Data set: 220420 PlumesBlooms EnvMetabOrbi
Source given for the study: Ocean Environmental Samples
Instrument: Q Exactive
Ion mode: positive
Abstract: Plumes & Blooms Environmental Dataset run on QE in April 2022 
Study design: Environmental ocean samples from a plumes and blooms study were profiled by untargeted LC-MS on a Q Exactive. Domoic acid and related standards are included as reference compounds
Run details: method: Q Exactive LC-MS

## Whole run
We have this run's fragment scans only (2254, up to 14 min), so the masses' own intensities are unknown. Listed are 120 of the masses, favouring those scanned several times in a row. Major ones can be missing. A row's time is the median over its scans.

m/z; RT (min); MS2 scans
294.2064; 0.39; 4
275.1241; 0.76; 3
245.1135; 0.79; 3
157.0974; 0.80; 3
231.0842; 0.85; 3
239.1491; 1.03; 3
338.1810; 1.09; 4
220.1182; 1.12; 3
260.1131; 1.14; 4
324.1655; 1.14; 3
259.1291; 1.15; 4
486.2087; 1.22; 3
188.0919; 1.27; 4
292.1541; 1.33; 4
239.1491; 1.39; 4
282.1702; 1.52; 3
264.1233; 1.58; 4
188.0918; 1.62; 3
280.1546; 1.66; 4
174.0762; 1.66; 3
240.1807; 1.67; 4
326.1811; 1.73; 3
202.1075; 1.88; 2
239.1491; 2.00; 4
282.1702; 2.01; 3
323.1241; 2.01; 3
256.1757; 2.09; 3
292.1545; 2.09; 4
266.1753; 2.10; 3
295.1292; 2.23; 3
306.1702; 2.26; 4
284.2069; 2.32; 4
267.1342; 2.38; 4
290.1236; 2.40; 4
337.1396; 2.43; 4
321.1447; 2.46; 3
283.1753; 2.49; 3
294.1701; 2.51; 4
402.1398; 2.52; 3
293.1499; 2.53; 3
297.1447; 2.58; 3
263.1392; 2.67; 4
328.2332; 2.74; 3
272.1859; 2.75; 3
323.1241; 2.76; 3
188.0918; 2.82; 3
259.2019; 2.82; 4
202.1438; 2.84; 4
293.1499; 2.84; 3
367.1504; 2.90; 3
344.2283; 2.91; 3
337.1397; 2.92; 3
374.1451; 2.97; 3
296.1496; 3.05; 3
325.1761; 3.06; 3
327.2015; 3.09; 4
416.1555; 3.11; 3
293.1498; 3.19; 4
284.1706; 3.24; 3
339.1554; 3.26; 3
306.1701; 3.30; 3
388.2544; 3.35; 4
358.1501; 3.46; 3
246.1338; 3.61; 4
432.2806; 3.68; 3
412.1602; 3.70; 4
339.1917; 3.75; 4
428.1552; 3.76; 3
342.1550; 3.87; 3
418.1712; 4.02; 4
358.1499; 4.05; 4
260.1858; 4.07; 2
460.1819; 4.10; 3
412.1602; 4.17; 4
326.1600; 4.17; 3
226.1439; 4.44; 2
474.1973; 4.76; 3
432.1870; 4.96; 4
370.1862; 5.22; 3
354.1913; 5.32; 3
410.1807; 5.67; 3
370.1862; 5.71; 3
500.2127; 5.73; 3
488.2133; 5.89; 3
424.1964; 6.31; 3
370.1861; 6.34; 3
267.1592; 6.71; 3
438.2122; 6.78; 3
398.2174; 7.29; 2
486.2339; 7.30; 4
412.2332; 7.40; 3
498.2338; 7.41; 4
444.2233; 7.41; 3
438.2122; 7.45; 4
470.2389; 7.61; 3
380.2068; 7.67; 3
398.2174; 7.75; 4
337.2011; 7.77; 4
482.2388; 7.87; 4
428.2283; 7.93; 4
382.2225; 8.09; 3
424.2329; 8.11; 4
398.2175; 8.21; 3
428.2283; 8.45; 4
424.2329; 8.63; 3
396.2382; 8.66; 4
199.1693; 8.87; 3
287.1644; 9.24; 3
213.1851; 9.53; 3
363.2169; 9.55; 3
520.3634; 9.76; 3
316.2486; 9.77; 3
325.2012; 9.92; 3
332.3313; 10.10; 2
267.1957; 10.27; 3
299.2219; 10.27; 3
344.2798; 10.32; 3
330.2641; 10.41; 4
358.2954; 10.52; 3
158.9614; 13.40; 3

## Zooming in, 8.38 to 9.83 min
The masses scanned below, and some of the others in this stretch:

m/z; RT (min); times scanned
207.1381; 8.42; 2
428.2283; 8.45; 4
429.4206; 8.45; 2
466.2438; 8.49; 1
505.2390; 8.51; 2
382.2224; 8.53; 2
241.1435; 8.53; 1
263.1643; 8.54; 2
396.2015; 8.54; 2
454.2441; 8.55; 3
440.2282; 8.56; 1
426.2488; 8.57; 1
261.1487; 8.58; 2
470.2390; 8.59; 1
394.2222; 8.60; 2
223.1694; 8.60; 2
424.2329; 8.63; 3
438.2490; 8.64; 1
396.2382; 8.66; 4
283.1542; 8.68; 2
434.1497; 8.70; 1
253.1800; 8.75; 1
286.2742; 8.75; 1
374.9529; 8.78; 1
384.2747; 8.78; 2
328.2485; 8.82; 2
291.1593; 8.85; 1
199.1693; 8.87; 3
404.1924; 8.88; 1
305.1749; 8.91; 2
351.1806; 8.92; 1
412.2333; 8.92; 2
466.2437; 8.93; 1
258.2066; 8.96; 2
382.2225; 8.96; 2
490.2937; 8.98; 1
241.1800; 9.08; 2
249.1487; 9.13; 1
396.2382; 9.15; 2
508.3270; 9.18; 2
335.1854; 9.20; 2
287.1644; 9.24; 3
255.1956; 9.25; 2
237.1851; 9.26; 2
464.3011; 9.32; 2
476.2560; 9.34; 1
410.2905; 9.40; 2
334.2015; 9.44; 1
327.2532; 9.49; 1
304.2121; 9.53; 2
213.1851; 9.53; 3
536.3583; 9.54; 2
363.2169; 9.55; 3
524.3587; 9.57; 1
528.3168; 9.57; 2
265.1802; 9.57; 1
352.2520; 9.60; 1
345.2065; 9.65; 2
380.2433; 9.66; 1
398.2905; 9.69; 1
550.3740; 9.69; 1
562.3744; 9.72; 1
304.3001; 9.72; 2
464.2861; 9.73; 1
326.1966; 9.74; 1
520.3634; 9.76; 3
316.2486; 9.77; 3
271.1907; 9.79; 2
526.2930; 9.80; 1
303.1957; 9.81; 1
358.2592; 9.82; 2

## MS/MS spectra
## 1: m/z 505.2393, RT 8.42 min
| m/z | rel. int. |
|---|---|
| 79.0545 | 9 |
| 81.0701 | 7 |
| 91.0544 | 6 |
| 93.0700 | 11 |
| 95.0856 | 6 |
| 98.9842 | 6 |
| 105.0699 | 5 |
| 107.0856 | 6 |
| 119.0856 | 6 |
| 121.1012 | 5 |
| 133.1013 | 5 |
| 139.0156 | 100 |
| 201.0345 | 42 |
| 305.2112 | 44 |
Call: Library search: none. No formula scored well. Small ions: 133.1013 C10H13+, 121.1012 C9H13+, 119.0856 C9H11+, 107.0856 C8H11+, 105.0699 C8H9+, 95.0856 C7H11+, 93.0700 C7H9+, 91.0544 C7H7+, 81.0701 C6H9+, 79.0545 C6H7+.

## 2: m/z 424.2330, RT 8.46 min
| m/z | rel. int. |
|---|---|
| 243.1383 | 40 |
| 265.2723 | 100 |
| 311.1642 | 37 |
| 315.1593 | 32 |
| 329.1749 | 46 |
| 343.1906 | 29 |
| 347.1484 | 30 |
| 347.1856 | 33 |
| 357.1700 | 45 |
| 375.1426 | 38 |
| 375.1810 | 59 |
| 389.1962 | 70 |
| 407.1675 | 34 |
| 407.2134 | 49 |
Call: Likely formula C22H30O7 ([M+NH4]+, ion C22H34NO7+). Estimated probability 0.95.
Peak formulas, by exact mass:
  m/z 243.1383 C16H19O2+
  m/z 311.1642 C20H23O3+
  m/z 315.1593 C19H23O4+
  m/z 329.1749 C20H25O4+
  m/z 343.1906 C21H27O4+
  m/z 347.1484 C19H23O6+
  m/z 347.1856 C20H27O5+ (C2H7NO2 lost)
  m/z 357.1700 C21H25O5+
  m/z 375.1810 C21H27O6+
  m/z 389.1962 C22H29O6+ (H2O + NH3 lost)

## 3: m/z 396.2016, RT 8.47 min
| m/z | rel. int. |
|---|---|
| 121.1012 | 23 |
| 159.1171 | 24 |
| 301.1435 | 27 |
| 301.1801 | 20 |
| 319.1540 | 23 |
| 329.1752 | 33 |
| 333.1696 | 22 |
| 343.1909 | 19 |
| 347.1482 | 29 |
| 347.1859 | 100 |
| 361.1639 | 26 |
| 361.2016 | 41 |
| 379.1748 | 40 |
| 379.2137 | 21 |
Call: Likely formula C20H26O7 ([M+NH4]+, ion C20H30NO7+). Estimated probability 0.96.
Peak formulas, by exact mass:
  m/z 121.1012 C9H13+
  m/z 159.1171 C12H15+
  m/z 301.1435 C18H21O4+
  m/z 301.1801 C19H25O3+ (CH5NO4 lost)
  m/z 319.1540 C18H23O5+ (C2H7NO2 lost)
  m/z 333.1696 C19H25O5+ (CH5NO2 lost)
  m/z 347.1482 C19H23O6+
  m/z 361.1639 C20H25O6+ (H2O + NH3 lost)
  m/z 379.1748 C20H27O7+ (NH3 lost)

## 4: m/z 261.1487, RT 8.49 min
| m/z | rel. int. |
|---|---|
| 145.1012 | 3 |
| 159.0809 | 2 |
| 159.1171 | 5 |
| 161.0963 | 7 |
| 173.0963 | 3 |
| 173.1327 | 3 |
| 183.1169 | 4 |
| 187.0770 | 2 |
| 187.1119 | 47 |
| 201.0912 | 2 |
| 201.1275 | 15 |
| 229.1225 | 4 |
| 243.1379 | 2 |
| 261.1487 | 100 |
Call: The ion is C16H21O3+. Estimated probability 1.00.
Peak formulas, by exact mass:
  m/z 145.1012 C11H13+
  m/z 159.0809 C11H11O+
  m/z 159.1171 C12H15+
  m/z 161.0963 C11H13O+
  m/z 173.0963 C12H13O+ (C4H8O2 lost)
  m/z 173.1327 C13H17+ (C3H4O3 lost)
  m/z 183.1169 C14H15+ (C2H6O3 lost)
  m/z 187.1119 C13H15O+ (C3H6O2 lost)
  m/z 201.0912 C13H13O2+ (C3H8O lost)
  m/z 201.1275 C14H17O+ (C2H4O2 lost)
  m/z 229.1225 C15H17O2+ (CH4O lost)
  m/z 243.1379 C16H19O2+ (H2O lost)
  m/z 261.1487 C16H21O3+ (precursor)

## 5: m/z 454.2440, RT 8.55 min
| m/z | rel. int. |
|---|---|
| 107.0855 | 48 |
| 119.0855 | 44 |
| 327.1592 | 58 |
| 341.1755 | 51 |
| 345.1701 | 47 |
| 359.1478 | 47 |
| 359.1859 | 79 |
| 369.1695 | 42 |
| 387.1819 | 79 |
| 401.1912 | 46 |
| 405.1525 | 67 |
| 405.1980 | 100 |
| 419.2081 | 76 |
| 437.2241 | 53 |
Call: Likely formula C23H32O8 ([M+NH4]+, ion C23H36NO8+). Estimated probability 0.96.
Peak formulas, by exact mass:
  m/z 107.0855 C8H11+
  m/z 119.0855 C9H11+
  m/z 327.1592 C20H23O4+
  m/z 341.1755 C21H25O4+
  m/z 345.1701 C20H25O5+
  m/z 359.1859 C21H27O5+
  m/z 369.1695 C22H25O5+
  m/z 419.2081 C23H31O7+ (H2O + NH3 lost)

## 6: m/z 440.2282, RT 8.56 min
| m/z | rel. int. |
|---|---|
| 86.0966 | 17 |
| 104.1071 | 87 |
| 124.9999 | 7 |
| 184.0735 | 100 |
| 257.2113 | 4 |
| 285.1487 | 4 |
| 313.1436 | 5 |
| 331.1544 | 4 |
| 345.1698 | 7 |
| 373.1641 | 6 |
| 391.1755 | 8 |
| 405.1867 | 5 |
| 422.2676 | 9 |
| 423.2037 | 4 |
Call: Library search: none. Candidate ion formulas, none certain: C22H34NO8+ 0.78. Assuming C22H34NO8+: assigned product ions: 391.1755 C21H27O7+, 373.1641 C21H25O6+, 345.1698 C20H25O5+, 331.1544 C19H23O5+, 313.1436 C19H21O4+, 257.2113 C15H29O3+.

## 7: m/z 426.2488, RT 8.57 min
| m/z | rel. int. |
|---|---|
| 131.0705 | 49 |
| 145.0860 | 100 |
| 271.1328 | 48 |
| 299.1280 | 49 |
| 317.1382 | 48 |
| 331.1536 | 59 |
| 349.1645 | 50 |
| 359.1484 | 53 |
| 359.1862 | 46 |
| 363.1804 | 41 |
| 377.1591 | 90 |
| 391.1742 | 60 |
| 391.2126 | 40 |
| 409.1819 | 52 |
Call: Likely formula C22H32O7 ([M+NH4]+, ion C22H36NO7+). Estimated probability 0.91.
Peak formulas, by exact mass:
  m/z 131.0705 C6H11O3+
  m/z 145.0860 C7H13O3+
  m/z 331.1536 C19H23O5+
  m/z 349.1645 C19H25O6+
  m/z 359.1862 C21H27O5+
  m/z 363.1804 C20H27O6+
  m/z 391.2126 C22H31O6+ (H2O + NH3 lost)

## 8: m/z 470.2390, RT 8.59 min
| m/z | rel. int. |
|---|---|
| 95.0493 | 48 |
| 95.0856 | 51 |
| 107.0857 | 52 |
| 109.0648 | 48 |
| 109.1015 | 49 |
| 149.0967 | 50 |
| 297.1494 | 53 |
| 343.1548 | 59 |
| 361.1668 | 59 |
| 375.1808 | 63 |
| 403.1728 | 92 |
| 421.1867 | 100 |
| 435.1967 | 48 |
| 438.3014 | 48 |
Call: Likely formula C23H32O9 ([M+NH4]+, ion C23H36NO9+). Estimated probability 0.97.
Peak formulas, by exact mass:
  m/z 95.0493 C6H7O+
  m/z 95.0856 C7H11+
  m/z 107.0857 C8H11+
  m/z 109.0648 C7H9O+
  m/z 109.1015 C8H13+
  m/z 149.0967 C10H13O+
  m/z 343.1548 C20H23O5+
  m/z 375.1808 C21H27O6+
  m/z 421.1867 C22H29O8+

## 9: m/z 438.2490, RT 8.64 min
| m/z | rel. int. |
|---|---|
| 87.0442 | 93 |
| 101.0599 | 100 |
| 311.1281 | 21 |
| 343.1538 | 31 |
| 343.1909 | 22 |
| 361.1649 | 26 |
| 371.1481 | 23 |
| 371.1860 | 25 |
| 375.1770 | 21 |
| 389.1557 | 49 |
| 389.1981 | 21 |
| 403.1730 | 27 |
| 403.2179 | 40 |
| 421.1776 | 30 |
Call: Likely formula C23H32O7 ([M+NH4]+, ion C23H36NO7+). Estimated probability 0.96.
Peak formulas, by exact mass:
  m/z 87.0442 C4H7O2+
  m/z 101.0599 C5H9O2+
  m/z 343.1538 C20H23O5+
  m/z 343.1909 C21H27O4+
  m/z 361.1649 C20H25O6+
  m/z 371.1860 C22H27O5+

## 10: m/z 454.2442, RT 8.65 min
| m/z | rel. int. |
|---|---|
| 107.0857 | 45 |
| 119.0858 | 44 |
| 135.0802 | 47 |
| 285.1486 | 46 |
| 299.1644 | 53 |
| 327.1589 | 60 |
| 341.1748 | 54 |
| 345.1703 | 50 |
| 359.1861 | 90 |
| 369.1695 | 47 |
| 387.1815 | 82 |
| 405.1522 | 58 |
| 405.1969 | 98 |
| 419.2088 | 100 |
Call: Likely formula C23H32O8 ([M+NH4]+, ion C23H36NO8+). Estimated probability 0.93.
Peak formulas, by exact mass:
  m/z 107.0857 C8H11+
  m/z 119.0858 C9H11+
  m/z 135.0802 C9H11O+
  m/z 327.1589 C20H23O4+
  m/z 341.1748 C21H25O4+
  m/z 345.1703 C20H25O5+
  m/z 359.1861 C21H27O5+
  m/z 369.1695 C22H25O5+
  m/z 387.1815 C22H27O6+

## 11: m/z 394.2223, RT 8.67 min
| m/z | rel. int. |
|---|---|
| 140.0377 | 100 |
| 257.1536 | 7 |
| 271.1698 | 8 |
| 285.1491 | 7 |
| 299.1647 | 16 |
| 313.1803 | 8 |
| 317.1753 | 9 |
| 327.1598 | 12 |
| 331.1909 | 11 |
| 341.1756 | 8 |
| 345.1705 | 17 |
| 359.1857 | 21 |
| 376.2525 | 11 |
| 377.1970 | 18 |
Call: Likely formula C21H28O6 ([M+NH4]+, ion C21H32NO6+). Much of the strong signal is not assigned to this ion.

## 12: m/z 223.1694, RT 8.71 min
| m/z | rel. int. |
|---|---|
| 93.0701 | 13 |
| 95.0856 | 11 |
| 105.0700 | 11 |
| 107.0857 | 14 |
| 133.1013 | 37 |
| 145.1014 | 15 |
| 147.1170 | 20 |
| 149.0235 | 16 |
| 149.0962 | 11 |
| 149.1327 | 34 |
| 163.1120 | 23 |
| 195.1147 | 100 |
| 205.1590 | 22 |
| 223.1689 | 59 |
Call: The ion is C14H23O2+. Estimated probability 1.00.
Peak formulas, by exact mass:
  m/z 93.0701 C7H9+
  m/z 95.0856 C7H11+
  m/z 105.0700 C8H9+
  m/z 107.0857 C8H11+
  m/z 133.1013 C10H13+ (C4H10O2 lost)
  m/z 145.1014 C11H13+
  m/z 147.1170 C11H15+ (C3H8O2 lost)
  m/z 149.0962 C10H13O+ (C4H10O lost)
  m/z 149.1327 C11H17+ (C3H6O2 lost)
  m/z 163.1120 C11H15O+ (C3H8O lost)
  m/z 205.1590 C14H21O+ (H2O lost)
  m/z 223.1689 C14H23O2+ (precursor)

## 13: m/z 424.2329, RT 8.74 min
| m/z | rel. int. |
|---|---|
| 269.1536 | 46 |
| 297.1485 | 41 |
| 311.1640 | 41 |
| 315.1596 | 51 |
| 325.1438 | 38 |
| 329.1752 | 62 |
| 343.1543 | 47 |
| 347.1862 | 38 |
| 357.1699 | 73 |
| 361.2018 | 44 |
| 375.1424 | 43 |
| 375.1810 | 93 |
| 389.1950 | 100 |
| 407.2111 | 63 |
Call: The ion is C22H34NO7+. Estimated probability 0.99.
Peak formulas, by exact mass:
  m/z 297.1485 C19H21O3+
  m/z 311.1640 C20H23O3+
  m/z 315.1596 C19H23O4+
  m/z 325.1438 C20H21O4+
  m/z 329.1752 C20H25O4+
  m/z 343.1543 C20H23O5+
  m/z 347.1862 C20H27O5+ (C2H7NO2 lost)
  m/z 357.1699 C21H25O5+
  m/z 361.2018 C21H29O5+ (CH5NO2 lost)
  m/z 375.1810 C21H27O6+

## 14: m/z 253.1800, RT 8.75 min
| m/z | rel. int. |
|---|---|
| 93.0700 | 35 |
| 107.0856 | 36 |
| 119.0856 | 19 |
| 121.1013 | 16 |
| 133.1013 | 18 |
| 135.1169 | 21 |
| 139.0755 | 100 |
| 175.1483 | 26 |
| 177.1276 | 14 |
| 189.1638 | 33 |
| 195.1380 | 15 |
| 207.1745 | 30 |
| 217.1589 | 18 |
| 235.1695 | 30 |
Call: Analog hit: Damsin | C=C1C(=O)OC2C1CCC(C)C1CCC(=O)C12C | [M+H]+ | delta +4.0313 | +H4. Formula C15H24O3, [M+H]+. The scaffold is a hypothesis.
Peak formulas, by exact mass:
  m/z 93.0700 C7H9+
  m/z 107.0856 C8H11+
  m/z 119.0856 C9H11+
  m/z 121.1013 C9H13+
  m/z 133.1013 C10H13+
  m/z 135.1169 C10H15+
  m/z 175.1483 C13H19+ (C2H6O3 lost)
  m/z 177.1276 C12H17O+ (C3H8O2 lost)
  m/z 189.1638 C14H21+ (CH2O2 + H2O lost)
  m/z 195.1380 C12H19O2+ (C3H6O lost)
  m/z 207.1745 C14H23O+ (CH2O2 lost)
  m/z 217.1589 C15H21O+ (2 H2O lost)
  m/z 235.1695 C15H23O2+ (H2O lost)

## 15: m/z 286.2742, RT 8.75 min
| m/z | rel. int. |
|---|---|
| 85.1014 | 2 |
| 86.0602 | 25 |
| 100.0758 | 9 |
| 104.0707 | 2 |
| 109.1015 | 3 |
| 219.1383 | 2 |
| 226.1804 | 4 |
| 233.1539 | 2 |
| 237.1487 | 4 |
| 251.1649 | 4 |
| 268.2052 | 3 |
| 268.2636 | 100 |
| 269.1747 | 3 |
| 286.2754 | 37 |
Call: The ion is C17H36NO2+. Estimated probability 1.00.
Peak formulas, by exact mass:
  m/z 86.0602 C4H8NO+
  m/z 100.0758 C5H10NO+
  m/z 268.2636 C17H34NO+ (H2O lost)
  m/z 286.2754 C17H36NO2+ (precursor)

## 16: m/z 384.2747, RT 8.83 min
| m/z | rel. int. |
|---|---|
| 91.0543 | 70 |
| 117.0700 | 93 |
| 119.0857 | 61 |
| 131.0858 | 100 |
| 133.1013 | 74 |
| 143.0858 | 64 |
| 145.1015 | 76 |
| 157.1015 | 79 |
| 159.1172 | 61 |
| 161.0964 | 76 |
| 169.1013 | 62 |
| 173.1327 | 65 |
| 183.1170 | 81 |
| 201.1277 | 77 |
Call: Likely formula C21H34O5 ([M+NH4]+, ion C21H38NO5+). Estimated probability 0.97.
Peak formulas, by exact mass:
  m/z 91.0543 C7H7+
  m/z 117.0700 C9H9+
  m/z 119.0857 C9H11+
  m/z 131.0858 C10H11+
  m/z 133.1013 C10H13+
  m/z 143.0858 C11H11+
  m/z 145.1015 C11H13+
  m/z 157.1015 C12H13+
  m/z 159.1172 C12H15+
  m/z 161.0964 C11H13O+
  m/z 169.1013 C13H13+
  m/z 173.1327 C13H17+
  m/z 183.1170 C14H15+
  m/z 201.1277 C14H17O+

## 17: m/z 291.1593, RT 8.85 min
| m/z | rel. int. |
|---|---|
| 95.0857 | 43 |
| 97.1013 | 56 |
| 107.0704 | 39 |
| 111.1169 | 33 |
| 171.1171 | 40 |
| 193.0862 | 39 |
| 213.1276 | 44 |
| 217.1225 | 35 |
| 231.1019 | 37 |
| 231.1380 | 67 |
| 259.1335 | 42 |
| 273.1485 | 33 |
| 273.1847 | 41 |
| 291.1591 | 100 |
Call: The ion is C17H23O4+. Estimated probability 0.99.
Peak formulas, by exact mass:
  m/z 95.0857 C7H11+
  m/z 97.1013 C7H13+
  m/z 107.0704 C4H11O3+
  m/z 111.1169 C8H15+
  m/z 171.1171 C13H15+
  m/z 193.0862 C11H13O3+ (C6H10O lost)
  m/z 213.1276 C15H17O+ (C2H6O3 lost)
  m/z 217.1225 C14H17O2+ (C3H6O2 lost)
  m/z 231.1019 C14H15O3+ (C3H8O lost)
  m/z 231.1380 C15H19O2+ (C2H4O2 lost)
  m/z 259.1335 C16H19O3+ (CH4O lost)
  m/z 273.1485 C17H21O3+ (H2O lost)
  m/z 291.1591 C17H23O4+ (precursor)

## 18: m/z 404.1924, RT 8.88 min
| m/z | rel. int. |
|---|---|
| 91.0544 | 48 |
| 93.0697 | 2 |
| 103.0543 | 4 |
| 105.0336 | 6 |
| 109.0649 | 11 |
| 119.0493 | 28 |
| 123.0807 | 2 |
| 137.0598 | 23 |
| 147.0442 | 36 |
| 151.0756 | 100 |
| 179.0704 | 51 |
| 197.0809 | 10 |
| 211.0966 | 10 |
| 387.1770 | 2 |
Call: Level 3: related to the [M+NH4]+ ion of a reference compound, COc1c(CCC(=O)O)cccc1OC1OC(CO)C(O)C(O)C1O, with +C2H4 (+28.0313 Da). That gives C18H26O9 ([M+NH4]+). The link is tentative.
Peak formulas, by exact mass:
  m/z 91.0544 C7H7+
  m/z 93.0697 C7H9+
  m/z 103.0543 C8H7+
  m/z 109.0649 C7H9O+
  m/z 119.0493 C8H7O+
  m/z 123.0807 C8H11O+
  m/z 137.0598 C8H9O2+
  m/z 151.0756 C9H11O2+
  m/z 179.0704 C10H11O3+
  m/z 197.0809 C10H13O4+

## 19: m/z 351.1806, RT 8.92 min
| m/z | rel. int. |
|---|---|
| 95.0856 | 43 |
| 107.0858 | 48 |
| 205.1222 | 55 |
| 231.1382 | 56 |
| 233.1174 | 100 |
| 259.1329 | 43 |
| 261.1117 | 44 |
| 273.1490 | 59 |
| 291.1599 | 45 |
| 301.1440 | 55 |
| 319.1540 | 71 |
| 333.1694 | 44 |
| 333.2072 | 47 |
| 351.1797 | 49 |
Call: The ion is C19H27O6+. Estimated probability 1.00.
Peak formulas, by exact mass:
  m/z 95.0856 C7H11+
  m/z 107.0858 C8H11+
  m/z 205.1222 C13H17O2+
  m/z 231.1382 C15H19O2+
  m/z 233.1174 C14H17O3+
  m/z 259.1329 C16H19O3+ (C3H8O3 lost)
  m/z 261.1117 C15H17O4+ (C4H10O2 lost)
  m/z 273.1490 C17H21O3+ (C2H6O3 lost)
  m/z 291.1599 C17H23O4+ (C2H4O2 lost)
  m/z 301.1440 C18H21O4+
  m/z 319.1540 C18H23O5+ (CH4O lost)
  m/z 333.1694 C19H25O5+ (H2O lost)
  m/z 351.1797 C19H27O6+ (precursor)

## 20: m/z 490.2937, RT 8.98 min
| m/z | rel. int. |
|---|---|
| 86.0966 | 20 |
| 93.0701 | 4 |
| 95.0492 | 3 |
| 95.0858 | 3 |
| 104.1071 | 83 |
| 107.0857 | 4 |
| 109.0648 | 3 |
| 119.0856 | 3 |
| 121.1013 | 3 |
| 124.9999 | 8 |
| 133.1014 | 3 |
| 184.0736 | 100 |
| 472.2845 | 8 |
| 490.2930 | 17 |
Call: [M+H]+ of LPC 16:3, C24H44NO7P (rule-based lipid annotation). The chain is known only by its carbons and double bonds.
Peak formulas, by exact mass:
  m/z 86.0966 C5H12N+
  m/z 104.1071 C5H14NO+
  m/z 124.9999 C2H6O4P+
  m/z 184.0736 C5H15NO4P+
  m/z 490.2930 C24H45NO7P+ (precursor)

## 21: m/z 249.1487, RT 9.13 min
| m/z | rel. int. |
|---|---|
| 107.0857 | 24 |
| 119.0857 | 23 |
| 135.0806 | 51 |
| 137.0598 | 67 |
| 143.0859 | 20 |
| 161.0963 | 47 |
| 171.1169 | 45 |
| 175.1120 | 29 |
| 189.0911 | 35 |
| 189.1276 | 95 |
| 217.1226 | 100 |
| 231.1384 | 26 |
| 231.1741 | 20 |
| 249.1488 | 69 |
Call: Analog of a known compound (CC1C(=O)OC2C1CCC1(C)C(=O)C(=O)C(O)C(C)C21); mass difference -31.9898, -O2. Formula C15H20O3, [M+H]+. Treat the relationship as a lead only.
Peak formulas, by exact mass:
  m/z 107.0857 C8H11+
  m/z 119.0857 C9H11+
  m/z 135.0806 C9H11O+
  m/z 143.0859 C11H11+
  m/z 161.0963 C11H13O+ (C4H8O2 lost)
  m/z 171.1169 C13H15+ (C2H6O3 lost)
  m/z 175.1120 C12H15O+ (C3H6O2 lost)
  m/z 189.0911 C12H13O2+ (C3H8O lost)
  m/z 189.1276 C13H17O+ (C2H4O2 lost)
  m/z 217.1226 C14H17O2+ (CH4O lost)
  m/z 231.1384 C15H19O2+ (H2O lost)
  m/z 249.1488 C15H21O3+ (precursor)

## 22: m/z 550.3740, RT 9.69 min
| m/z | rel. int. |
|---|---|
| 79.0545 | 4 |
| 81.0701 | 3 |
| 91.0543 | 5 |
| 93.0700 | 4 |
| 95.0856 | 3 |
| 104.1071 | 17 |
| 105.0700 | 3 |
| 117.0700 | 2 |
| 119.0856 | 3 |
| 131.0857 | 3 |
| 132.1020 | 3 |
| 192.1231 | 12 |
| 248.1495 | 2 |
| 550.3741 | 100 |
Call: Best ion formula, uncertain: C31H52NO7+. Estimated probability 0.76.
Peak formulas, by exact mass:
  m/z 79.0545 C6H7+
  m/z 81.0701 C6H9+
  m/z 91.0543 C7H7+
  m/z 93.0700 C7H9+
  m/z 95.0856 C7H11+
  m/z 104.1071 C5H14NO+
  m/z 105.0700 C8H9+
  m/z 117.0700 C9H9+
  m/z 119.0856 C9H11+
  m/z 131.0857 C10H11+
  m/z 132.1020 C6H14NO2+
  m/z 192.1231 C8H18NO4+
  m/z 248.1495 C11H22NO5+
  m/z 550.3741 C31H52NO7+ (precursor)

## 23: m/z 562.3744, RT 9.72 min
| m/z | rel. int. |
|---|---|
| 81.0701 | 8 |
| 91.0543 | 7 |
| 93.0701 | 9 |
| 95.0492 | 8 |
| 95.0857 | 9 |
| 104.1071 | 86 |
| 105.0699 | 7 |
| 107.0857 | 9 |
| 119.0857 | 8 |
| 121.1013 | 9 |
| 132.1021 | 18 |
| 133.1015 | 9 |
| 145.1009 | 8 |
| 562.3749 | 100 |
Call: Best ion formula, uncertain: C32H52NO7+. Estimated probability 0.85.
Peak formulas, by exact mass:
  m/z 81.0701 C6H9+
  m/z 91.0543 C7H7+
  m/z 93.0701 C7H9+
  m/z 95.0492 C6H7O+
  m/z 95.0857 C7H11+
  m/z 104.1071 C5H14NO+
  m/z 105.0699 C8H9+
  m/z 107.0857 C8H11+
  m/z 119.0857 C9H11+
  m/z 121.1013 C9H13+
  m/z 132.1021 C6H14NO2+
  m/z 133.1015 C10H13+
  m/z 145.1009 C11H13+
  m/z 562.3749 C32H52NO7+ (precursor)

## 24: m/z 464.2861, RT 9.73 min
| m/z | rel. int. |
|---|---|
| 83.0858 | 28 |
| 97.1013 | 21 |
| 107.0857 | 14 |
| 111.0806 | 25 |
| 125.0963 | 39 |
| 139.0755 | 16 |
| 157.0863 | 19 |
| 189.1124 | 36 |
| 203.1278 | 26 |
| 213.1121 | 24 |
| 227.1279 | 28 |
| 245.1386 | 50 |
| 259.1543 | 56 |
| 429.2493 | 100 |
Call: Likely formula C22H38O9 ([M+NH4]+, ion C22H42NO9+). Estimated probability 0.97.
Structure candidates for C22H38O9 [M+NH4]+, most likely first:
  5% COC(=O)CCCCCCCC(=O)OCC(O)COC(=O)CCCCCCCC(=O)O (in silico)
  4% COC(=O)CCCCCCCC(=O)OC(CO)COC(=O)CCCCCCCC(=O)O (in silico)
  4% COC(=O)CCCCCCCC(=O)OCC(CO)OC(=O)CCCCCCCC(=O)O (in silico)
  87% something else
Peak formulas, by exact mass:
  m/z 83.0858 C6H11+
  m/z 97.1013 C7H13+
  m/z 107.0857 C8H11+
  m/z 111.0806 C7H11O+
  m/z 125.0963 C8H13O+
  m/z 139.0755 C8H11O2+
  m/z 157.0863 C8H13O3+
  m/z 189.1124 C9H17O4+
  m/z 203.1278 C10H19O4+
  m/z 213.1121 C11H17O4+
  m/z 227.1279 C12H19O4+
  m/z 245.1386 C12H21O5+
  m/z 259.1543 C13H23O5+
  m/z 429.2493 C22H37O8+ (H2O + NH3 lost)

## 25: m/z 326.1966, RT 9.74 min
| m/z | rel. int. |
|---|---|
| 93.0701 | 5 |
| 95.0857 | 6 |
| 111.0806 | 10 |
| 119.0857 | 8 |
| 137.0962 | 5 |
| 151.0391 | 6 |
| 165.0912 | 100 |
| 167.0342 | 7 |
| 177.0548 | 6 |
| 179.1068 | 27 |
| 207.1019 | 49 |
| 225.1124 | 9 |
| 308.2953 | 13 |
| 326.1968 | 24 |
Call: The ion is C17H28NO5+. Estimated probability 0.92.
Peak formulas, by exact mass:
  m/z 93.0701 C7H9+
  m/z 95.0857 C7H11+
  m/z 111.0806 C7H11O+
  m/z 119.0857 C9H11+
  m/z 137.0962 C9H13O+
  m/z 151.0391 C8H7O3+
  m/z 165.0912 C10H13O2+
  m/z 167.0342 C8H7O4+
  m/z 177.0548 C10H9O3+
  m/z 179.1068 C11H15O2+
  m/z 207.1019 C12H15O3+
  m/z 225.1124 C12H17O4+
  m/z 326.1968 C17H28NO5+ (precursor)

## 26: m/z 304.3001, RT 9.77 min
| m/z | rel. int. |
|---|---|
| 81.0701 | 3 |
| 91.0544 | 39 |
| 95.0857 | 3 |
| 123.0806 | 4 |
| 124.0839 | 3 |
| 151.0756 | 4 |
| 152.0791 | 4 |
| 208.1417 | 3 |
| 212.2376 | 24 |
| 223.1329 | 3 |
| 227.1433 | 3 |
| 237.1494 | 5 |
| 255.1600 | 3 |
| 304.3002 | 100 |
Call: The ion is C21H38N+. Estimated probability 0.99. Class: Benzene and substituted derivatives.
Peak formulas, by exact mass:
  m/z 81.0701 C6H9+
  m/z 91.0544 C7H7+
  m/z 95.0857 C7H11+
  m/z 212.2376 C14H30N+ (C7H8 lost)
  m/z 304.3002 C21H38N+ (precursor)

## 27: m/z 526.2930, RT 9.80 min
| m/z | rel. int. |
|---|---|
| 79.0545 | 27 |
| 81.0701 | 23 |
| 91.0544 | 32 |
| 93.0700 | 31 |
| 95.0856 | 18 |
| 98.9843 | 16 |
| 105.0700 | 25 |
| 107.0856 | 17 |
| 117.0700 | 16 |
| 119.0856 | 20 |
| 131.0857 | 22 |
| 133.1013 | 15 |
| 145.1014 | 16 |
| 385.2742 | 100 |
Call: Fragments are those of a lysophosphatidylethanolamine. Mass fits LPE 22:6, C27H44NO7P, as [M+H]+.
Peak formulas, by exact mass:
  m/z 79.0545 C6H7+
  m/z 81.0701 C6H9+
  m/z 91.0544 C7H7+
  m/z 93.0700 C7H9+
  m/z 95.0856 C7H11+
  m/z 98.9843 H4O4P+
  m/z 105.0700 C8H9+
  m/z 107.0856 C8H11+
  m/z 117.0700 C9H9+
  m/z 119.0856 C9H11+
  m/z 131.0857 C10H11+
  m/z 133.1013 C10H13+
  m/z 145.1014 C11H13+
  m/z 385.2742 C25H37O3+

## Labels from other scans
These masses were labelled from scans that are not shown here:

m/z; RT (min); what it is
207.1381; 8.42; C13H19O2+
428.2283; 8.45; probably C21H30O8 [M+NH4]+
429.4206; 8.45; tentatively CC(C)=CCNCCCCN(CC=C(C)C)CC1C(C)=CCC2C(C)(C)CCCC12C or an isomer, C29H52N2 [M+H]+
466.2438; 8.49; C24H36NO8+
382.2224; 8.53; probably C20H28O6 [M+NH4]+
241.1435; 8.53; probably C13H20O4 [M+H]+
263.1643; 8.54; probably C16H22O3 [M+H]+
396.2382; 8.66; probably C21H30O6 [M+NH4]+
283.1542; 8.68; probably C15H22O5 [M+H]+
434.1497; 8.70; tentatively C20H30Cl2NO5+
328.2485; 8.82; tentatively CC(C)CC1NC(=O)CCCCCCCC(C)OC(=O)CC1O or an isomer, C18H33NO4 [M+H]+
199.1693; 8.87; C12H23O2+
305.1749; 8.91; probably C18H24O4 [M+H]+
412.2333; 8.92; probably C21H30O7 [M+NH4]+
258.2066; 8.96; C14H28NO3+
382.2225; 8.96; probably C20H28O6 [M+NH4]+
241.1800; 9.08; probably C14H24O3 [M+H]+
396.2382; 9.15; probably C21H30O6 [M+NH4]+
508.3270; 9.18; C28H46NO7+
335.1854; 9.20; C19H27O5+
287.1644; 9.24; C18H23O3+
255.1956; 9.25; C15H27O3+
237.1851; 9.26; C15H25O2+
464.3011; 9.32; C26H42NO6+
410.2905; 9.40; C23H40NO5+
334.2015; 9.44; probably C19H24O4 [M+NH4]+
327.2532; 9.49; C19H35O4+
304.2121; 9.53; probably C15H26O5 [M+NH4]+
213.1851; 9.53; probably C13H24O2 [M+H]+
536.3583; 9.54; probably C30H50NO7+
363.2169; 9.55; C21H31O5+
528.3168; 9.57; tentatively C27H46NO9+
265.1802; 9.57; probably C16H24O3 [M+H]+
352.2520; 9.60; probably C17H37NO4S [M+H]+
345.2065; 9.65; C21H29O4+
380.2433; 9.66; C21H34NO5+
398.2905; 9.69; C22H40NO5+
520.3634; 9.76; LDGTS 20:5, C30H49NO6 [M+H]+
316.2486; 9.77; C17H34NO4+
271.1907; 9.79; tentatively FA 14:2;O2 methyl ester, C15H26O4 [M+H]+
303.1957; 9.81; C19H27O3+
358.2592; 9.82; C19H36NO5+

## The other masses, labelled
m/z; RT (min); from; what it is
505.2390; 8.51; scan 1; no label
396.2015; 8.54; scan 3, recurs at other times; probably C20H26O7 [M+NH4]+ (perhaps background, or a peak's tail)
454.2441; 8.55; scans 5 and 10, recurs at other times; probably C23H32O8 [M+NH4]+ (perhaps background, or a peak's tail)
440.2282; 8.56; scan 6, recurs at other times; no label (perhaps background, or a peak's tail)
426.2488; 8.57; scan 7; probably C22H32O7 [M+NH4]+
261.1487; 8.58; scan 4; C16H21O3+
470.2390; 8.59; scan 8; probably C23H32O9 [M+NH4]+
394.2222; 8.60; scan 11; probably C21H28O6 [M+NH4]+ (the spectrum may be mixed)
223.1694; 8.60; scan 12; C14H23O2+
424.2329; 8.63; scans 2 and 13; probably C22H30O7 [M+NH4]+
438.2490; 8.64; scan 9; probably C23H32O7 [M+NH4]+
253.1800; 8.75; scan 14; probably C15H24O3 [M+H]+
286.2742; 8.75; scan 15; C17H36NO2+
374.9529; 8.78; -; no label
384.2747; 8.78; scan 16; probably C21H34O5 [M+NH4]+
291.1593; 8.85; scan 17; C17H23O4+
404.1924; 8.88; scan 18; probably C18H26O9 [M+NH4]+
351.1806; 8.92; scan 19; C19H27O6+
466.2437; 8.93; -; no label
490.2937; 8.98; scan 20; LPC 16:3, C24H44NO7P [M+H]+
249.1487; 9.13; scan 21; probably C15H20O3 [M+H]+
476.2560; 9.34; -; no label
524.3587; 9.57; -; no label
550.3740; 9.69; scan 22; tentatively C31H52NO7+
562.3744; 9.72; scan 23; tentatively C32H52NO7+
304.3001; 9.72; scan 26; C21H38N+
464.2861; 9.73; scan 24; probably C22H38O9 [M+NH4]+
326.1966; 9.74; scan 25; C17H28NO5+
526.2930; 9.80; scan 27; LPE 22:6, C27H44NO7P [M+H]+